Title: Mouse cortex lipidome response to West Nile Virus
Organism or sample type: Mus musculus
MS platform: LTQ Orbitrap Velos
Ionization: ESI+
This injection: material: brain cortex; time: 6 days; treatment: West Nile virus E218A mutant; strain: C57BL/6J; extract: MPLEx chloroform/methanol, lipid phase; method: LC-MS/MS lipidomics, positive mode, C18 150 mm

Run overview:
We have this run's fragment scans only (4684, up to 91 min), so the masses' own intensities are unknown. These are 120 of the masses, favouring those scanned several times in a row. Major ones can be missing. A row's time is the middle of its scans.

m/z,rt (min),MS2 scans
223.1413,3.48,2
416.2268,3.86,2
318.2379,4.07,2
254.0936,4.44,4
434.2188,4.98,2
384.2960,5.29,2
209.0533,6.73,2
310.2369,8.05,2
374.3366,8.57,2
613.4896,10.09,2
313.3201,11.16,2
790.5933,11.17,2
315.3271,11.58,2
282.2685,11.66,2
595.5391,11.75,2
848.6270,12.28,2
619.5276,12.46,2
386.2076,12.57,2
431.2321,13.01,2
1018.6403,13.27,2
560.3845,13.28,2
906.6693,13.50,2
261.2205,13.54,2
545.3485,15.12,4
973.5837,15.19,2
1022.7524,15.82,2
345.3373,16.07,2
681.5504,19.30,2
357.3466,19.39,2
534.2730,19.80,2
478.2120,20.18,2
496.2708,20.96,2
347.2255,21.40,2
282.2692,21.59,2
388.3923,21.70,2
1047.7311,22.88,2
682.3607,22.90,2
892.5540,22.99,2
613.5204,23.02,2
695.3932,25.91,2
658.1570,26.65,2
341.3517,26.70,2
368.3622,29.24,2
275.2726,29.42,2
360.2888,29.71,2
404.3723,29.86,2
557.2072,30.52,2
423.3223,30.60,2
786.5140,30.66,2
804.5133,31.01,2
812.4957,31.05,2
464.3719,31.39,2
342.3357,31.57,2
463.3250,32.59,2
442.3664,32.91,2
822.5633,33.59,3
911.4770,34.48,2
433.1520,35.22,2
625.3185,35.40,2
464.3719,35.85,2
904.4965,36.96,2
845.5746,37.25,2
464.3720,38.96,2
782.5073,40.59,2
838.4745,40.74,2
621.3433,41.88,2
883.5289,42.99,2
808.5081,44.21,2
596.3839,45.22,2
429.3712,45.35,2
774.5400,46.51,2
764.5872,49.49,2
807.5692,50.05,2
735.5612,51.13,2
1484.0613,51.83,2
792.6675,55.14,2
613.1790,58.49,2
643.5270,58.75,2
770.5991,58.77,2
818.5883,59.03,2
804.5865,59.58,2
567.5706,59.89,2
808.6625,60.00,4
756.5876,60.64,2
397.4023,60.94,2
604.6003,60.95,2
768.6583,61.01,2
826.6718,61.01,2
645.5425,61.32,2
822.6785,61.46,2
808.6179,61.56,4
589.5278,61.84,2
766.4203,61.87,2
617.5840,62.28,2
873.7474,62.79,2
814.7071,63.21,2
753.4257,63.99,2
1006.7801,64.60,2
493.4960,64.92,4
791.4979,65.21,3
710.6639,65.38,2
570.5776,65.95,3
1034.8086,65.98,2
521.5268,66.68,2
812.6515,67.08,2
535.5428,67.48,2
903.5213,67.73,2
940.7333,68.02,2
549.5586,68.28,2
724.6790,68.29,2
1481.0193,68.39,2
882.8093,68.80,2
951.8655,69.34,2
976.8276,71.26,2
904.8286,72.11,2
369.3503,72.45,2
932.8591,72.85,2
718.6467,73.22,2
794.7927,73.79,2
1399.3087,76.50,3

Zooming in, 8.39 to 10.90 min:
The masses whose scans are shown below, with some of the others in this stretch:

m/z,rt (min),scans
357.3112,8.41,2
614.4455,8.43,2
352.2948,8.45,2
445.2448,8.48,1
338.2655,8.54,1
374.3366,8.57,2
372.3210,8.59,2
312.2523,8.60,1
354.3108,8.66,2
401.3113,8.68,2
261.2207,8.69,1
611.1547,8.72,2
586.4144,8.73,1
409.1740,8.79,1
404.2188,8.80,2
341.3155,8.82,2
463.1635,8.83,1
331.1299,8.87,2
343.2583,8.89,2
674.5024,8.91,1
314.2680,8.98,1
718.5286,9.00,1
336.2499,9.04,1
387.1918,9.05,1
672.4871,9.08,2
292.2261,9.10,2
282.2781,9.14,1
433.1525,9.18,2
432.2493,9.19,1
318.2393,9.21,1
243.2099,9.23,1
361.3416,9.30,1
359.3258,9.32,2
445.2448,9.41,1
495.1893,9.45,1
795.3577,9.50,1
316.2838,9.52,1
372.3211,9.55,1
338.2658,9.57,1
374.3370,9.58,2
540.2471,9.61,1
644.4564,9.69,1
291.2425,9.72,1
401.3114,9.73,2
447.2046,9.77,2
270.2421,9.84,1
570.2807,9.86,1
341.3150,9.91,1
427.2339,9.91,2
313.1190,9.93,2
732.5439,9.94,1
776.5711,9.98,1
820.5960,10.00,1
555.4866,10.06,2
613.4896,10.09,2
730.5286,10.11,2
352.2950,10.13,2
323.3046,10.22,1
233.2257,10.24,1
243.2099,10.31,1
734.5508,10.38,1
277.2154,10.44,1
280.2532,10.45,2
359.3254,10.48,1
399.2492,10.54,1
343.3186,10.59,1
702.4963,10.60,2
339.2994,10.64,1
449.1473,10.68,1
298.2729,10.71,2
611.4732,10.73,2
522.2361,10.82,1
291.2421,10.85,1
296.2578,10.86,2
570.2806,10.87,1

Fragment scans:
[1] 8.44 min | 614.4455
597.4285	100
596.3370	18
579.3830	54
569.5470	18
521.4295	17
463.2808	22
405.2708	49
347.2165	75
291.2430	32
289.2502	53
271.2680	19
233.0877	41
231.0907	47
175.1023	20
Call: Composition C30H64NO11+; not identified further. A better scan would help confirm this.

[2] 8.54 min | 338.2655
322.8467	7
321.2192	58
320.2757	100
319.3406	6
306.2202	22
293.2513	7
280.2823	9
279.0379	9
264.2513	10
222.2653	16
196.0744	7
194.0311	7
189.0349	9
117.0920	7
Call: Tentative composition C18H37NNaO3+. This ion alone may not settle the call.

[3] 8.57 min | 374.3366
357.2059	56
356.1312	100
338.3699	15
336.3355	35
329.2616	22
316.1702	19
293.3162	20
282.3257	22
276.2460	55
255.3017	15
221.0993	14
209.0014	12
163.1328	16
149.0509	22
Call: Small ions: 163.1328 C8H19O3+. No confident formula. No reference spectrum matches.

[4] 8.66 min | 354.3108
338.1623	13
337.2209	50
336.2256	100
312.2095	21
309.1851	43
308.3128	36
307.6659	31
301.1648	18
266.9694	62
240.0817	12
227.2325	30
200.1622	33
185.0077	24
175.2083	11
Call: Reads as siloxane background ion. A better scan would help confirm this. Confidence 0.93.

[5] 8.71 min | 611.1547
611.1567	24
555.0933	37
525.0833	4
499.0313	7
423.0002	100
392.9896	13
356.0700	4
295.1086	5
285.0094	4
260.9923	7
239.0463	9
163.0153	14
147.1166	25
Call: Losses from the precursor: C4H8 to 555.0933. Small ions: 147.1166 C11H15+. No confident formula. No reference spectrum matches.

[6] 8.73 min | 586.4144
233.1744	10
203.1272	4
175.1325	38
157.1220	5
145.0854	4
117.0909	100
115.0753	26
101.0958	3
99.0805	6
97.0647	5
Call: Small ions: 117.0909 C6H13O2+, 115.0753 C6H11O2+, 99.0805 C6H11O+, 97.0647 C6H9O+. No confident formula. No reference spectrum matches.

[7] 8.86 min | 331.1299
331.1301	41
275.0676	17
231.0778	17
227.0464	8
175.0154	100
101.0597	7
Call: Tentative composition C15H24O6P+. Confidence 0.50.
Candidates for C15H23O6P [M+H]+, with the chance of each:
  CCCCOP(=O)(OCC1(CO)COC1)Oc1ccccc1 (in silico) (0.15)
  none of these (0.85)
Peak formulas, by exact mass:
  331.1301 precursor
  275.0676 C11H16O6P+ (loss of C4H8)
  231.0778 C10H16O4P+
  227.0464 C10H12O4P+
  175.0154 C6H8O4P+
  101.0597 C5H9O2+

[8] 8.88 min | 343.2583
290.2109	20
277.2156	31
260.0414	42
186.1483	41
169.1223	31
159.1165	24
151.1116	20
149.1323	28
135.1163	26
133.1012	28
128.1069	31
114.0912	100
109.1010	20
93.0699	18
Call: Small ions: 169.1223 C10H17O2+, 151.1116 C10H15O+, 149.1323 C11H17+, 135.1163 C10H15+, 133.1012 C10H13+, 128.1069 C7H14NO+, 114.0912 C6H12NO+, 109.1010 C8H13+, 93.0699 C7H9+. No confident formula. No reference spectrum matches.

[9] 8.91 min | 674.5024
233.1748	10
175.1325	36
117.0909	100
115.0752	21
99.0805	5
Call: Likely PPG (11), CC(O)COC(C)COC(C)COC(C)COC(C)COC(C)COC(C)COC(C)COC(C)COC(C)COC(C)CO (C33H68O12, [M+NH4]+). Confidence 0.71. Likely class: Organooxygen compounds.
Candidates for C33H68O12 [M+NH4]+, with the chance of each:
  PPG (11), CC(O)COC(C)COC(C)COC(C)COC(C)COC(C)COC(C)COC(C)COC(C)COC(C)COC(C)CO (0.71)
  none of these (0.29)
Peak formulas, by exact mass:
  233.1748 C12H25O4+
  175.1325 C9H19O3+
  117.0909 C6H13O2+
  115.0752 C6H11O2+
  99.0805 C6H11O+

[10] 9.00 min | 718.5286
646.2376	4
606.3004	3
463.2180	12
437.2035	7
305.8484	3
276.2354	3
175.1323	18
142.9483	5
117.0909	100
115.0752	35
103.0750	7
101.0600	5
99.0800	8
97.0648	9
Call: C35H76NO13+; most likely C35H72O13 as [M+NH4]+. No structure assigned. Confidence 0.94.
Candidates for C35H72O13 [M+NH4]+, with the chance of each:
  CC(O)COC(C)COC(C)COC(C)COC(C)COC(C)COC(C)COC(C)COC(C)COC(C)COC(C)COCCO (in silico) (0.12)
  CC(CO)OCC(C)OCC(C)OCC(C)OCC(C)OCC(C)OCC(C)OCC(C)OCC(C)OCC(C)OCC(C)OCCO (in silico) (0.04)
  none of these (0.84)
Peak formulas, by exact mass:
  175.1323 C9H19O3+
  117.0909 C6H13O2+
  115.0752 C6H11O2+
  103.0750 C5H11O2+
  101.0600 C5H9O2+
  99.0800 C6H11O+
  97.0648 C6H9O+

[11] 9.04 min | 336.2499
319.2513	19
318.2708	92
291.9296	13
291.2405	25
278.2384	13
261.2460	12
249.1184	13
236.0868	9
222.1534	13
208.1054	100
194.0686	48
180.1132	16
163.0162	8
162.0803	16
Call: Composition C18H35NNaO3+; not identified further. This ion alone may not settle the call.

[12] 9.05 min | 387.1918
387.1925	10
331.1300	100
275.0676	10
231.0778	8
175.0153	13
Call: Losses from the precursor: C4H8 to 331.1300. Candidate ion formulas, none certain: C19H32O6P+, score 0.55; C24H28NaO3+, score 0.08. Top candidate: [M+H]+ of C19H31O6P. Assuming C19H32O6P+: assigned product ions: 331.1300 C15H24O6P+, 275.0676 C11H16O6P+, 231.0778 C10H16O4P+, 175.0153 C6H8O4P+. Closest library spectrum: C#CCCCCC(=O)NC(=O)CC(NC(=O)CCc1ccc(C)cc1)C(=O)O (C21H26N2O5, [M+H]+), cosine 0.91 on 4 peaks; too weak to name it.

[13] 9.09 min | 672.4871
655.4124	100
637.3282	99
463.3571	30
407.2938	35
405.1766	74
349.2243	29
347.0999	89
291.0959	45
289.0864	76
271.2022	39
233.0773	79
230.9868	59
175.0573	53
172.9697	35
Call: Composition C33H70NO12+; not identified further. A better scan would help confirm this. Much of the strong signal is not assigned to this ion.

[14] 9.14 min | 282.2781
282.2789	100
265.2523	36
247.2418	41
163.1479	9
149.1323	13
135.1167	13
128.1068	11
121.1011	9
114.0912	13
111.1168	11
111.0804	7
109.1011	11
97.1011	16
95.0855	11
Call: Tentatively the lipid FA 18:1 amide (C18H35NO, [M+H]+). Confidence 0.50.
Peak formulas, by exact mass:
  282.2789 precursor
  265.2523 C18H33O+ (loss of NH3)
  247.2418 C18H31+ (loss of H2O + NH3)
  149.1323 C11H17+
  135.1167 C10H15+
  128.1068 C7H14NO+
  121.1011 C9H13+
  114.0912 C6H12NO+
  111.1168 C8H15+
  111.0804 C7H11O+
  109.1011 C8H13+
  97.1011 C7H13+
  95.0855 C7H11+

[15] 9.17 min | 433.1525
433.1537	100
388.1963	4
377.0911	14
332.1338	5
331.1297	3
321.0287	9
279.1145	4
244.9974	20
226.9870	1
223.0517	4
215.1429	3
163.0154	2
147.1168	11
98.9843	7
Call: Losses from the precursor: C4H8 to 377.0911. Small ions: 147.1168 C11H15+. Candidate ion formulas, none certain: C24H27NaO4P+, score 0.13. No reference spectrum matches.

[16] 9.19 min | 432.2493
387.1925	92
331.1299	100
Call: Losses from the precursor: C2H7N to 387.1925. Candidate ion formulas, none certain: C21H39NO6P+, score 0.56. Top candidate: [M+H]+ of C21H38NO6P. Assuming C21H39NO6P+: fragments: 387.1925 C19H32O6P+, 331.1299 C15H24O6P+. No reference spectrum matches.

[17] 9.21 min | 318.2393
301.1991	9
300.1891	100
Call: Composition C18H33NNaO2+; not identified further. This ion alone may not settle the call. Much of the strong signal is not assigned to this ion.

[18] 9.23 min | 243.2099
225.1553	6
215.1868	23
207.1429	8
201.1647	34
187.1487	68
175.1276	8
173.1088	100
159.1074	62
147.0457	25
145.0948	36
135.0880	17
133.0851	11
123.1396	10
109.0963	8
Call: Losses from the precursor: C3H6 to 201.1647, C4H8 to 187.1487. No confident formula. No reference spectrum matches.

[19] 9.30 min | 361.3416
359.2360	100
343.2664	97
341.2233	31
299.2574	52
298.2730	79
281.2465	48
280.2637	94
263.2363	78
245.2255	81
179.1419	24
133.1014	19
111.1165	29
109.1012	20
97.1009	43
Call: Small ions: 133.1014 C10H13+, 111.1165 C8H15+, 109.1012 C8H13+, 97.1009 C7H13+. No confident formula. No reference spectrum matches.

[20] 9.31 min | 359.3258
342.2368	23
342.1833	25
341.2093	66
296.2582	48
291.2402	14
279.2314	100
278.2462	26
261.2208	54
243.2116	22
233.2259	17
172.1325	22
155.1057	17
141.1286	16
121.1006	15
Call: Tentative composition C20H43N2O3+. A better scan would help confirm this.

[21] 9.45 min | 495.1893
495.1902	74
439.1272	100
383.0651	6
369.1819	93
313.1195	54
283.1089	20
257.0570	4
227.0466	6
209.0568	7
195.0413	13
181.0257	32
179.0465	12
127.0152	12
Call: Losses from the precursor: C4H8 to 439.1272. Candidate ion formulas, none certain: C21H37O9P2+, score 0.69. Top candidate: [M+H]+ of C21H36O9P2. Assuming C21H37O9P2+: fragments: 439.1272 C17H29O9P2+, 383.0651 C13H21O9P2+, 369.1819 C19H30O5P+, 313.1195 C15H22O5P+, 283.1089 C14H20O4P+, 227.0466 C10H12O4P+, 209.0568 C7H14O5P+, 195.0413 C6H12O5P+, 181.0257 C5H10O5P+, 179.0465 C6H12O4P+, 127.0152 C2H8O4P+. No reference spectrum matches.

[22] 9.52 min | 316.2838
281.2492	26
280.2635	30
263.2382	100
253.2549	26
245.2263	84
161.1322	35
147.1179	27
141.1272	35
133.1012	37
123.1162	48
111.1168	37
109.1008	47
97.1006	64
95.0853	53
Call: Composition C18H38NO3+; not identified further. Confidence 1.00.
Peak formulas, by exact mass:
  280.2635 C18H34NO+ (loss of 2 H2O)
  245.2263 C18H29+
  161.1322 C12H17+
  141.1272 C9H17O+
  133.1012 C10H13+
  123.1162 C9H15+
  111.1168 C8H15+
  109.1008 C8H13+
  97.1006 C7H13+
  95.0853 C7H11+

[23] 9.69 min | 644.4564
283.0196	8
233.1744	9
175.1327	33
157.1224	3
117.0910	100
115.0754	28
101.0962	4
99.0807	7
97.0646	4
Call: Small ions: 117.0910 C6H13O2+, 115.0754 C6H11O2+, 99.0807 C6H11O+. No confident formula. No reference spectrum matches.

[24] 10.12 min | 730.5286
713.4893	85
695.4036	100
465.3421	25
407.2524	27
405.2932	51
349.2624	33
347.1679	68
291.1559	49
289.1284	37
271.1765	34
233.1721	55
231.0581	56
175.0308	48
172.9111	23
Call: Tentative composition C36H76NO13+. A better scan would help confirm this.

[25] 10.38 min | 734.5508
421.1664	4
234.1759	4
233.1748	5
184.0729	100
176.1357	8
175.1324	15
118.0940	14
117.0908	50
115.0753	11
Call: Small ions: 115.0753 C6H11O2+. Candidate ion formulas, none certain: C41H77NNaO8+, score 0.19. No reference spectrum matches.

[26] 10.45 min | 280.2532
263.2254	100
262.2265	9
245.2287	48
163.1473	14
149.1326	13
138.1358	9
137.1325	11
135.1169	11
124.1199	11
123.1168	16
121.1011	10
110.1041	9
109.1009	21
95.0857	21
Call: No confident formula. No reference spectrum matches.

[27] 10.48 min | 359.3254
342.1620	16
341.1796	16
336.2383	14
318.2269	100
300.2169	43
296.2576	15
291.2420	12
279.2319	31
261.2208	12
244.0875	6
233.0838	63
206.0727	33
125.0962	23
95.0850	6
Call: Small ions: 125.0962 C8H13O+, 95.0850 C7H11+. No confident formula. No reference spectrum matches.

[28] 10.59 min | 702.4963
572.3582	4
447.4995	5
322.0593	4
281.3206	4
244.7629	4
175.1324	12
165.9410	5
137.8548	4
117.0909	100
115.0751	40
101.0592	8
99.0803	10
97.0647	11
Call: Small ions: 117.0909 C6H13O2+, 99.0803 C6H11O+, 97.0647 C6H9O+. No confident formula. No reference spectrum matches.

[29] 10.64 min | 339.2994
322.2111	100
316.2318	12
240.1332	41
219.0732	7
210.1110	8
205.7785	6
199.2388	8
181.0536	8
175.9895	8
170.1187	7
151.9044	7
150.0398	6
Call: Tentative composition C20H39N2O2+. This ion alone may not settle the call.

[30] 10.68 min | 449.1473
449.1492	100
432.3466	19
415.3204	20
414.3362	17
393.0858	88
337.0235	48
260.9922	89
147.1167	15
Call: Losses from the precursor: C4H8 to 393.0858. Small ions: 147.1167 C11H15+. Candidate ion formulas, none certain: C20H25N4O6S+, score 0.23. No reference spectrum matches.

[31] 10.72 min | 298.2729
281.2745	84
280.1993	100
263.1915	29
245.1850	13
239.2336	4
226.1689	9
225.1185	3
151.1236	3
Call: Tentative composition C18H36NO2+. Much of the strong signal is not assigned to this ion.

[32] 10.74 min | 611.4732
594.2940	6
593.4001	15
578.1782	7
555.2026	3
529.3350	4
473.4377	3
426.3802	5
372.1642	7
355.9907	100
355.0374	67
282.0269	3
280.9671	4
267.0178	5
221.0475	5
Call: Reads as siloxane background ion. A better scan would help confirm this. Confidence 0.93.

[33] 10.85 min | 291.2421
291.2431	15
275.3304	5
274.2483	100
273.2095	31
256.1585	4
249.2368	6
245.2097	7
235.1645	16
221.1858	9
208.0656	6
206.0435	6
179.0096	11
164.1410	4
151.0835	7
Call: Composition C18H31N2O+; not identified further. A better scan would help confirm this. Much of the strong signal is not assigned to this ion.

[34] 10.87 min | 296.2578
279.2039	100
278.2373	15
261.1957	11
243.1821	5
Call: Tentative composition C18H34NO2+. This ion alone may not settle the call. Much of the strong signal is not assigned to this ion.

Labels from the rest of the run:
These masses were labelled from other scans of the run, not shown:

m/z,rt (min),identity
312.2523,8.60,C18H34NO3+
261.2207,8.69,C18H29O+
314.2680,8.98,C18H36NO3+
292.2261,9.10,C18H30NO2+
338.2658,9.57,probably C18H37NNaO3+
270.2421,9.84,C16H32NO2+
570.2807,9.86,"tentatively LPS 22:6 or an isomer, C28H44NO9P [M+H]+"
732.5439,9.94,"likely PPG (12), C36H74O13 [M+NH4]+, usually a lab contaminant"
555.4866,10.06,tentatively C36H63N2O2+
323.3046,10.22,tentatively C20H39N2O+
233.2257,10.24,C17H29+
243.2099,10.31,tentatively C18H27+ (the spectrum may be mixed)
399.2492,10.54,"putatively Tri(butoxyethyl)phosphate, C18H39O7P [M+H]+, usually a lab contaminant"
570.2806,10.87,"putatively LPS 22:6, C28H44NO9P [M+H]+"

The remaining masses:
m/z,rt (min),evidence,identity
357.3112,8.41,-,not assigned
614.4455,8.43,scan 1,probably C30H64NO11+
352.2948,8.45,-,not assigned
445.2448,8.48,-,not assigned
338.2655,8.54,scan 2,tentatively C18H37NNaO3+
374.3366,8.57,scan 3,not assigned
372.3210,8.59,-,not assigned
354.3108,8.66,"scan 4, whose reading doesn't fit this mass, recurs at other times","not assigned (perhaps background, or a peak's tail)"
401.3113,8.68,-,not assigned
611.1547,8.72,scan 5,not assigned
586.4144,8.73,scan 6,not assigned
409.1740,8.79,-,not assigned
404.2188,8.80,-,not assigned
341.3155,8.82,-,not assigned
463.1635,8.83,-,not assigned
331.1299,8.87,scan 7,tentatively C15H24O6P+
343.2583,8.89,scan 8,not assigned
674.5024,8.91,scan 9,"likely PPG (11), C33H68O12 [M+NH4]+, usually a lab contaminant"
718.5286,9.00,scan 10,probably C35H72O13 [M+NH4]+
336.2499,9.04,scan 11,probably C18H35NNaO3+
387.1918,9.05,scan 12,not assigned
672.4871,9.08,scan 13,probably C33H70NO12+ (the spectrum may be mixed)
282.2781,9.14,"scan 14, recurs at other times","tentatively FA 18:1 amide, C18H35NO [M+H]+, usually a lab contaminant (perhaps background, or a peak's tail)"
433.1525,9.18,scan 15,not assigned
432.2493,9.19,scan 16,not assigned
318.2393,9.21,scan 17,probably C18H33NNaO2+ (the spectrum may be mixed)
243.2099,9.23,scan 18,not assigned
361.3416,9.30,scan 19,not assigned
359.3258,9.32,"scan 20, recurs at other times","tentatively C20H43N2O3+ (perhaps background, or a peak's tail)"
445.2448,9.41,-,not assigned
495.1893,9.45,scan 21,not assigned
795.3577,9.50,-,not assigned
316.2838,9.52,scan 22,C18H38NO3+
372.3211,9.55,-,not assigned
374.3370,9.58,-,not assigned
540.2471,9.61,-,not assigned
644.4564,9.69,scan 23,not assigned
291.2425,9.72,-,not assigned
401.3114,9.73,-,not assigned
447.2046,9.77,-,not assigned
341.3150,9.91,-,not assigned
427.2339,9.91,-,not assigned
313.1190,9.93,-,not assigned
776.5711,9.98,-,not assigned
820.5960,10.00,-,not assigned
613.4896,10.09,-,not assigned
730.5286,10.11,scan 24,tentatively C36H76NO13+
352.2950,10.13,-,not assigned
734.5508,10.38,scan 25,not assigned
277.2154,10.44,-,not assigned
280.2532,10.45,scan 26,not assigned
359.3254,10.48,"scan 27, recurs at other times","not assigned (perhaps background, or a peak's tail)"
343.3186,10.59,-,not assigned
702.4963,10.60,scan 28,not assigned
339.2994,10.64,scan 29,tentatively C20H39N2O2+
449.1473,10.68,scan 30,not assigned
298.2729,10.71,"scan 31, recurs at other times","tentatively C18H36NO2+ (the spectrum may be mixed) (perhaps background, or a peak's tail)"
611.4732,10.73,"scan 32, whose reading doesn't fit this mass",not assigned
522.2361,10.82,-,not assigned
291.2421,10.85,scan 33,probably C18H31N2O+ (the spectrum may be mixed)
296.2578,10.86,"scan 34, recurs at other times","tentatively C18H34NO2+ (the spectrum may be mixed) (perhaps background, or a peak's tail)"